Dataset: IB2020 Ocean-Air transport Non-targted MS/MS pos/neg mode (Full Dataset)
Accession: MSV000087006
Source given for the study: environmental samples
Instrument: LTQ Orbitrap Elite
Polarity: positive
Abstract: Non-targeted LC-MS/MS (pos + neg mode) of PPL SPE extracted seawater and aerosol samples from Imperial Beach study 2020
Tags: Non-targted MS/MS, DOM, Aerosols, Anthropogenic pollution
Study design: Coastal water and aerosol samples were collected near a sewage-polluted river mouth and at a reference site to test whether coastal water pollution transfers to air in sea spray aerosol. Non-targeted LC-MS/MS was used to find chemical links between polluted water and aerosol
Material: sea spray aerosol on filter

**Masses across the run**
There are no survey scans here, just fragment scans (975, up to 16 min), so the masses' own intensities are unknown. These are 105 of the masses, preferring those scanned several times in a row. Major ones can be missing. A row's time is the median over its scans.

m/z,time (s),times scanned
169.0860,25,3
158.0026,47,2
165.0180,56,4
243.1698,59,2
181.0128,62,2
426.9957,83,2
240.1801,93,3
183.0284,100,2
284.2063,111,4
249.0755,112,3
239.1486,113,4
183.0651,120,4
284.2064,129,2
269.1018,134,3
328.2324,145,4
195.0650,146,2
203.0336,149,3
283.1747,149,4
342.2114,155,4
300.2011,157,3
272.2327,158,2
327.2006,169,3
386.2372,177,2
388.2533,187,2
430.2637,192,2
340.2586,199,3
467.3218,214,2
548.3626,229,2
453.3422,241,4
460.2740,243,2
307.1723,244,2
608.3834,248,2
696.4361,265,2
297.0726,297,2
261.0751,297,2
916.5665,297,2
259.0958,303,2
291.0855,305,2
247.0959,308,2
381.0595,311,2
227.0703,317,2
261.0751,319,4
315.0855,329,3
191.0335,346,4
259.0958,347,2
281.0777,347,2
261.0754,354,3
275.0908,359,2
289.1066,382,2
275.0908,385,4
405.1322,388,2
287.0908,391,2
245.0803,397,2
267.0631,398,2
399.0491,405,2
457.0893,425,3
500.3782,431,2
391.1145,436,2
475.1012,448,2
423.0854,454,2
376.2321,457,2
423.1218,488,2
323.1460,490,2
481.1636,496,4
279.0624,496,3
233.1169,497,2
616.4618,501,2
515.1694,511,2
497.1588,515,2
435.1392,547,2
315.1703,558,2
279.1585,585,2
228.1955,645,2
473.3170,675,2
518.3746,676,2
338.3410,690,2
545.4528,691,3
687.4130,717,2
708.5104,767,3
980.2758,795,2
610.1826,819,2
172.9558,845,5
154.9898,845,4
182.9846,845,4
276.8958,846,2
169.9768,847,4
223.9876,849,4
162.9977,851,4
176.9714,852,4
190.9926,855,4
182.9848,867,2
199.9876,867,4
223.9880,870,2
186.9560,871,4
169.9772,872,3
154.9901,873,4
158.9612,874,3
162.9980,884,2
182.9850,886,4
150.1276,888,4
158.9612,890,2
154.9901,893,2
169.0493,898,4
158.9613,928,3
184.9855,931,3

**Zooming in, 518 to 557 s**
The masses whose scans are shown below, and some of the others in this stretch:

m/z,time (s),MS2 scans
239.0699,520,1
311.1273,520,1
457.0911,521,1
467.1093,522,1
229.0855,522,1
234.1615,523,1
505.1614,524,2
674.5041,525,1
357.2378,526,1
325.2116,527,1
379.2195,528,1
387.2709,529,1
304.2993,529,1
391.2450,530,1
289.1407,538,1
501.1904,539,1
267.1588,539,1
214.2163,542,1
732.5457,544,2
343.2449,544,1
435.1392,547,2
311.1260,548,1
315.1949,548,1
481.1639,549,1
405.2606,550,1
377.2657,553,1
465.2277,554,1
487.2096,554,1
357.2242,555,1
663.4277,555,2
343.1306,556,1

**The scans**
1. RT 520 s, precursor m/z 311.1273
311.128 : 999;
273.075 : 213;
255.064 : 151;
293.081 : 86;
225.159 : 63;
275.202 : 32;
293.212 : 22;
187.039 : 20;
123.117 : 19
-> Best ion formula, uncertain: C19H19O4+.

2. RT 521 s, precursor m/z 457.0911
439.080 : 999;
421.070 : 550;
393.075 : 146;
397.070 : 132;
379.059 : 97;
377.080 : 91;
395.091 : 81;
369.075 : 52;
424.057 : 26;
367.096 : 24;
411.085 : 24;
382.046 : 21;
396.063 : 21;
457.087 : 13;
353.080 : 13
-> Ion formula C26H17O8+; adduct and structure open.
Peaks:
457.087 C26H17O8+ precursor
439.080 C26H15O7+
397.070 C24H13O6+
395.091 C25H15O5+
393.075 C25H13O5+
377.080 C25H13O4+
369.075 C23H13O5+

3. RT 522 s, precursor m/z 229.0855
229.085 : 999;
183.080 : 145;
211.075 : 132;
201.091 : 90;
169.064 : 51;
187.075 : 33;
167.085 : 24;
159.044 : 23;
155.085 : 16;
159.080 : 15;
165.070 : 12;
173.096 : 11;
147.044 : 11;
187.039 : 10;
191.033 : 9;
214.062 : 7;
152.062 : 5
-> Likely formula C14H12O3 ([M+H]+, ion C14H13O3+).
Peaks:
229.085 C14H13O3+ precursor
211.075 C14H11O2+
201.091 C13H13O2+
187.075 C12H11O2+
187.039 C11H7O3+
183.080 C13H11O+
173.096 C12H13O+
169.064 C12H9O+
167.085 C13H11+
165.070 C13H9+
159.080 C11H11O+
159.044 C10H7O2+
155.085 C12H11+
147.044 C9H7O2+

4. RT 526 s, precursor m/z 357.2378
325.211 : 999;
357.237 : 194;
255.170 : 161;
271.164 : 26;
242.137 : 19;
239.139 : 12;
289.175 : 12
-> Ion formula C18H33N2O5+; adduct and structure open.
Peaks:
357.237 C18H33N2O5+ precursor
325.211 C17H29N2O4+
255.170 C13H23N2O3+

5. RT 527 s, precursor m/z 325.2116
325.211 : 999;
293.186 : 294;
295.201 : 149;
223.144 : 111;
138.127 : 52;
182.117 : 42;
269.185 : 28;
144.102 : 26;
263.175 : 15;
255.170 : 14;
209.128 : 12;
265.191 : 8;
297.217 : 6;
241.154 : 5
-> Ion formula C17H29N2O4+; adduct and structure open.
Peaks:
325.211 C17H29N2O4+ precursor
295.201 C16H27N2O3+
293.186 C16H25N2O3+
269.185 C14H25N2O3+
263.175 C15H23N2O2+
255.170 C13H23N2O3+
223.144 C12H19N2O2+
209.128 C11H17N2O2+
182.117 C10H16NO2+
144.102 C7H14NO2+
138.127 C9H16N+

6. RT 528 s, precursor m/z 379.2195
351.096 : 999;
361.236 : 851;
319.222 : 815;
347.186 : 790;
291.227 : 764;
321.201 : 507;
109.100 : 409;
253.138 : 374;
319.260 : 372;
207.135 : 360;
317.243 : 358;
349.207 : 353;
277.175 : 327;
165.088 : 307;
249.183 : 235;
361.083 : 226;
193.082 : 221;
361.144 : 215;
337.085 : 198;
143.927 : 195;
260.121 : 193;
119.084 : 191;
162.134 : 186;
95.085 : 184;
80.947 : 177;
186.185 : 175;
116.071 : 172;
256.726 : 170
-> Best ion formula, uncertain: C18H32N2NaO5+. This ion alone may not settle the call.

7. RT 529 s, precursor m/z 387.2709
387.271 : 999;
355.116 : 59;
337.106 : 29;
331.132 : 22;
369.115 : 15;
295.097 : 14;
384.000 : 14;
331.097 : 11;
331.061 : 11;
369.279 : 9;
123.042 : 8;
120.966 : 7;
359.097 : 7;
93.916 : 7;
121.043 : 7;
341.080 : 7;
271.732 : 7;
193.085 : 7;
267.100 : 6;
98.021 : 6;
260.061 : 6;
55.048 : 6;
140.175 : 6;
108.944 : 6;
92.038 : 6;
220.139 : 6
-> Best ion formula, uncertain: C19H40NaO6+. This ion alone may not settle the call.

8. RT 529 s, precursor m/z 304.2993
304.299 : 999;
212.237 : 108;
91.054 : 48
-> [M]+ of C21H38N: Benzododecinium, CCCCCCCCCCCC[N+](C)(C)Cc1ccccc1, or an isomer much like it.
Peaks:
304.299 C21H38N+ precursor
212.237 C14H30N+
91.054 C7H7+

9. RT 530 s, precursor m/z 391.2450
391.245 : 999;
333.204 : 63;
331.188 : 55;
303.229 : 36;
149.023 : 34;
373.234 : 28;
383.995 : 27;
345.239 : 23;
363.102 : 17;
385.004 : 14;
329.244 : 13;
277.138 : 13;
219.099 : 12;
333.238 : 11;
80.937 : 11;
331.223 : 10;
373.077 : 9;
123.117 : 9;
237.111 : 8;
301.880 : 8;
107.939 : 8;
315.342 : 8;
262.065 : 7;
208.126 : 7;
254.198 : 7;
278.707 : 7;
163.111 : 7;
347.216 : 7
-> Likely formula C21H36O5 ([M+Na]+, ion C21H36NaO5+).
Peaks:
391.245 C21H36NaO5+ precursor
373.234 C21H34NaO4+
345.239 C20H34NaO3+
333.238 C19H34NaO3+
331.223 C19H32NaO3+
331.188 C18H28NaO4+
329.244 C20H34NaO2+
303.229 C18H32NaO2+
237.111 C13H17O4+
219.099 C11H16NaO3+
163.111 C11H15O+
149.023 C8H5O3+
123.117 C9H15+
Structure candidates for C21H36O5 [M+Na]+, most likely first:
34% Carboprost, CCCCCC(C)(O)C=CC1C(O)CC(O)C1CC=CCCCC(=O)O
66% something else

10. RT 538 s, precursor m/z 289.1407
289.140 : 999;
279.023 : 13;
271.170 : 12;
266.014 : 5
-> Ion formula C15H22NaO4+; adduct and structure open. This ion alone may not settle the call.

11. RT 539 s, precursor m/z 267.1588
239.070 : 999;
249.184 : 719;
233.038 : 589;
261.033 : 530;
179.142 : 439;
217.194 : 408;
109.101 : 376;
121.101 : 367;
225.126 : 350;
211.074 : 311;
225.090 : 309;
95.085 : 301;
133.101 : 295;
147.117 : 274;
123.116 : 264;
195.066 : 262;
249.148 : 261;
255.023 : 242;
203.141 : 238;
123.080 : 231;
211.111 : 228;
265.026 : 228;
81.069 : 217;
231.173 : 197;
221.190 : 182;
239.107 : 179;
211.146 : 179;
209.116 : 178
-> Ion formula C15H23O4+; adduct and structure open.

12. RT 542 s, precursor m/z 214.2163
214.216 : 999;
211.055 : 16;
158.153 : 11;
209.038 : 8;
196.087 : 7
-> Best ion formula, uncertain: C13H28NO+.

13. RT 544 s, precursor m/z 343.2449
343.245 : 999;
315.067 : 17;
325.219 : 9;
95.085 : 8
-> Ion formula C17H36NaO5+; adduct and structure open. This ion alone may not settle the call.

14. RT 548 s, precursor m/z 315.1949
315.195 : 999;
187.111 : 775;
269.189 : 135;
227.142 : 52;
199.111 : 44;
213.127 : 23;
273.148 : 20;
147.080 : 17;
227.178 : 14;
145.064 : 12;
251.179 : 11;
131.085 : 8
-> C20H26O3, seen as [M+H]+. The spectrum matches 1,4a-dimethyl-9-oxo-7-propan-2-yl-3,4,10,10a-tetrahydro-2H-phenanthrene-1-carboxylic acid, CC(C)c1ccc2c(c1)C(=O)CC1C(C)(C(=O)O)CCCC21C (MSI level 2).
Peaks:
315.195 C20H27O3+ precursor
273.148 C17H21O3+
269.189 C19H25O+
251.179 C19H23+
227.178 C17H23+
227.142 C16H19O+
213.127 C15H17O+
199.111 C14H15O+
187.111 C13H15O+
147.080 C10H11O+
145.064 C10H9O+
131.085 C10H11+

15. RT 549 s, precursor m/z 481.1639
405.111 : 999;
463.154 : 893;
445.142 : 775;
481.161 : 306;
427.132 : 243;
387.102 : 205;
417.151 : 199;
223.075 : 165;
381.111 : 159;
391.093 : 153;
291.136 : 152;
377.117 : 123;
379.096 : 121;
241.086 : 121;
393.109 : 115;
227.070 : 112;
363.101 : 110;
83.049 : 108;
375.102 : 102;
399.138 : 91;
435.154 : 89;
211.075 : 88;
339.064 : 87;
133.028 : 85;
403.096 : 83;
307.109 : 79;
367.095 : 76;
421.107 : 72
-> Likely formula C30H24O6 ([M+H]+, ion C30H25O6+).
Peaks:
481.161 C30H25O6+ precursor
463.154 C30H23O5+
445.142 C30H21O4+
427.132 C30H19O3+
421.107 C27H17O5+
405.111 C27H17O4+
403.096 C27H15O4+
399.138 C29H19O2+
393.109 C26H17O4+
381.111 C25H17O4+
379.096 C25H15O4+
377.117 C26H17O3+
375.102 C26H15O3+
367.095 C24H15O4+
363.101 C25H15O3+
307.109 C23H15O+
291.136 C20H19O2+
241.086 C15H13O3+
227.070 C14H11O3+
223.075 C15H11O2+
211.075 C14H11O2+
133.028 C8H5O2+
83.049 C5H7O+

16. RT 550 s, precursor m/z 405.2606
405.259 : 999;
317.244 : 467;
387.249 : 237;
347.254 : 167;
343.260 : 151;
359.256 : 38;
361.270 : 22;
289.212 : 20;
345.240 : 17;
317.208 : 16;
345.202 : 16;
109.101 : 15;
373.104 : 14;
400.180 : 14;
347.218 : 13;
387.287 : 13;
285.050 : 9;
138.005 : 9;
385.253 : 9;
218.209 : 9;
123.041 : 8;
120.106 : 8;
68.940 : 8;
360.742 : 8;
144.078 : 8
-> Likely formula C22H38O5 ([M+Na]+, ion C22H38NaO5+).
Peaks:
405.259 C22H38NaO5+ precursor
387.249 C22H36NaO4+
361.270 C21H38NaO3+
359.256 C21H36NaO3+
347.254 C20H36NaO3+
343.260 C21H36NaO2+
317.244 C19H34NaO2+
289.212 C17H30NaO2+

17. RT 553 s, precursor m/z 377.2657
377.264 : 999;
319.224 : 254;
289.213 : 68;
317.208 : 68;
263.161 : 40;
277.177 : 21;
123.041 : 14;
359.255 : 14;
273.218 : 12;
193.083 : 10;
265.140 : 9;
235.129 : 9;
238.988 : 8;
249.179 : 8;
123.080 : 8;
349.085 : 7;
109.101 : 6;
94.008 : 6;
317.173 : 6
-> Likely formula C21H38O4 ([M+Na]+, ion C21H38NaO4+).
Peaks:
377.264 C21H38NaO4+ precursor
359.255 C21H36NaO3+
319.224 C18H32NaO3+
317.208 C18H30NaO3+
289.213 C17H30NaO2+
277.177 C15H26NaO3+
273.218 C17H30NaO+
263.161 C14H24NaO3+
193.083 C9H14NaO3+
123.041 C5H8NaO2+

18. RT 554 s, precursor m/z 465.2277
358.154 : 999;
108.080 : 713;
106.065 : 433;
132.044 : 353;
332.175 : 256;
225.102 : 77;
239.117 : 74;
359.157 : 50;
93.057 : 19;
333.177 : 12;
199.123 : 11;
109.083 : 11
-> Likely formula C29H28N4O2 ([M+H]+, ion C29H29N4O2+).
Peaks:
358.154 C22H20N3O2+
332.175 C21H22N3O+
239.117 C15H15N2O+
225.102 C14H13N2O+
132.044 C8H6NO+
108.080 C7H10N+
106.065 C7H8N+

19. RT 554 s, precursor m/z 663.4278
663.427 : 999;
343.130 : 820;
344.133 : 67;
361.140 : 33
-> Best ion formula, uncertain: C32H64NaO12+. This ion alone may not settle the call.

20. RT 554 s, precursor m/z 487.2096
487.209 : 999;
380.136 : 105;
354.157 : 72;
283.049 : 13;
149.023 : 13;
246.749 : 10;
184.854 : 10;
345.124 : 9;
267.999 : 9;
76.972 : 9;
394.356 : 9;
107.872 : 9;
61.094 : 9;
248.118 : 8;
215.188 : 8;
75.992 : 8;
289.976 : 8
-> Elutes with scan 18, and the two masses fit one molecule, C29H28N4O2, as [M+H]+ there and [M+Na]+ here. That would make the ion C29H28N4NaO2+.
Peaks:
487.209 C29H28N4NaO2+ precursor
380.136 C22H19N3NaO2+
354.157 C21H21N3NaO+
345.124 C24H18NaO+
248.118 C16H14N3+

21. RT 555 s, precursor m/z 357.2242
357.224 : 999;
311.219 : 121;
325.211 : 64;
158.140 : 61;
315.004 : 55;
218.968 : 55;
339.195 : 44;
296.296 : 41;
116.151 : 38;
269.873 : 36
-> Best ion formula, uncertain: C17H34NaO6+. A better scan would help confirm this.

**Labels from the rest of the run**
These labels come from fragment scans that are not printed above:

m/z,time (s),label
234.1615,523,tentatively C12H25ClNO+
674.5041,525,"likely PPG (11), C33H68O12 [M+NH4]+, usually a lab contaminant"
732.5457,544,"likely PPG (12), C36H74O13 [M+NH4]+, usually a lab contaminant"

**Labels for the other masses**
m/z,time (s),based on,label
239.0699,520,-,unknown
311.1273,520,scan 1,tentatively C19H19O4+
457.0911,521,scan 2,C26H17O8+
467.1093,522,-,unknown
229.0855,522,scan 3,probably C14H12O3 [M+H]+
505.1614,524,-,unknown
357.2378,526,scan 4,C18H33N2O5+
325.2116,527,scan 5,C17H29N2O4+
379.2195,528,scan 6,tentatively C18H32N2NaO5+
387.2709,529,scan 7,tentatively C19H40NaO6+
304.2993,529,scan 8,"Benzododecinium or an isomer, C21H38N [M]+, usually a lab contaminant"
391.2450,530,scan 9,probably C21H36O5 [M+Na]+
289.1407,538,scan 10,probably C15H22NaO4+
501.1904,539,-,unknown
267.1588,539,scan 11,probably C15H23O4+
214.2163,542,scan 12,tentatively C13H28NO+
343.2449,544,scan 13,probably C17H36NaO5+
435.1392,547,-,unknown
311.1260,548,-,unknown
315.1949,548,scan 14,"putatively 1,4a-dimethyl-9-oxo-7-propan-2-yl-3,4,10,10a-tetrahydro-2H-phenanthrene-1-carboxylic acid, C20H26O3 [M+H]+"
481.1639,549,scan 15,probably C30H24O6 [M+H]+
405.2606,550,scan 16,probably C22H38O5 [M+Na]+
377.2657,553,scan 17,probably C21H38O4 [M+Na]+
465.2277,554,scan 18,probably C29H28N4O2 [M+H]+
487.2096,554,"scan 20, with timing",probably [M+Na]+ of the molecule that gives 465.2277 (C29H28N4O2)
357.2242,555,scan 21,tentatively C17H34NaO6+
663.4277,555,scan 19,tentatively C32H64NaO12+
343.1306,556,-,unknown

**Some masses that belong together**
- At 554 s, 2 masses probably come from one molecule, C29H28N4O2: 465.2277 [M+H]+ and 487.2096 [M+Na]+.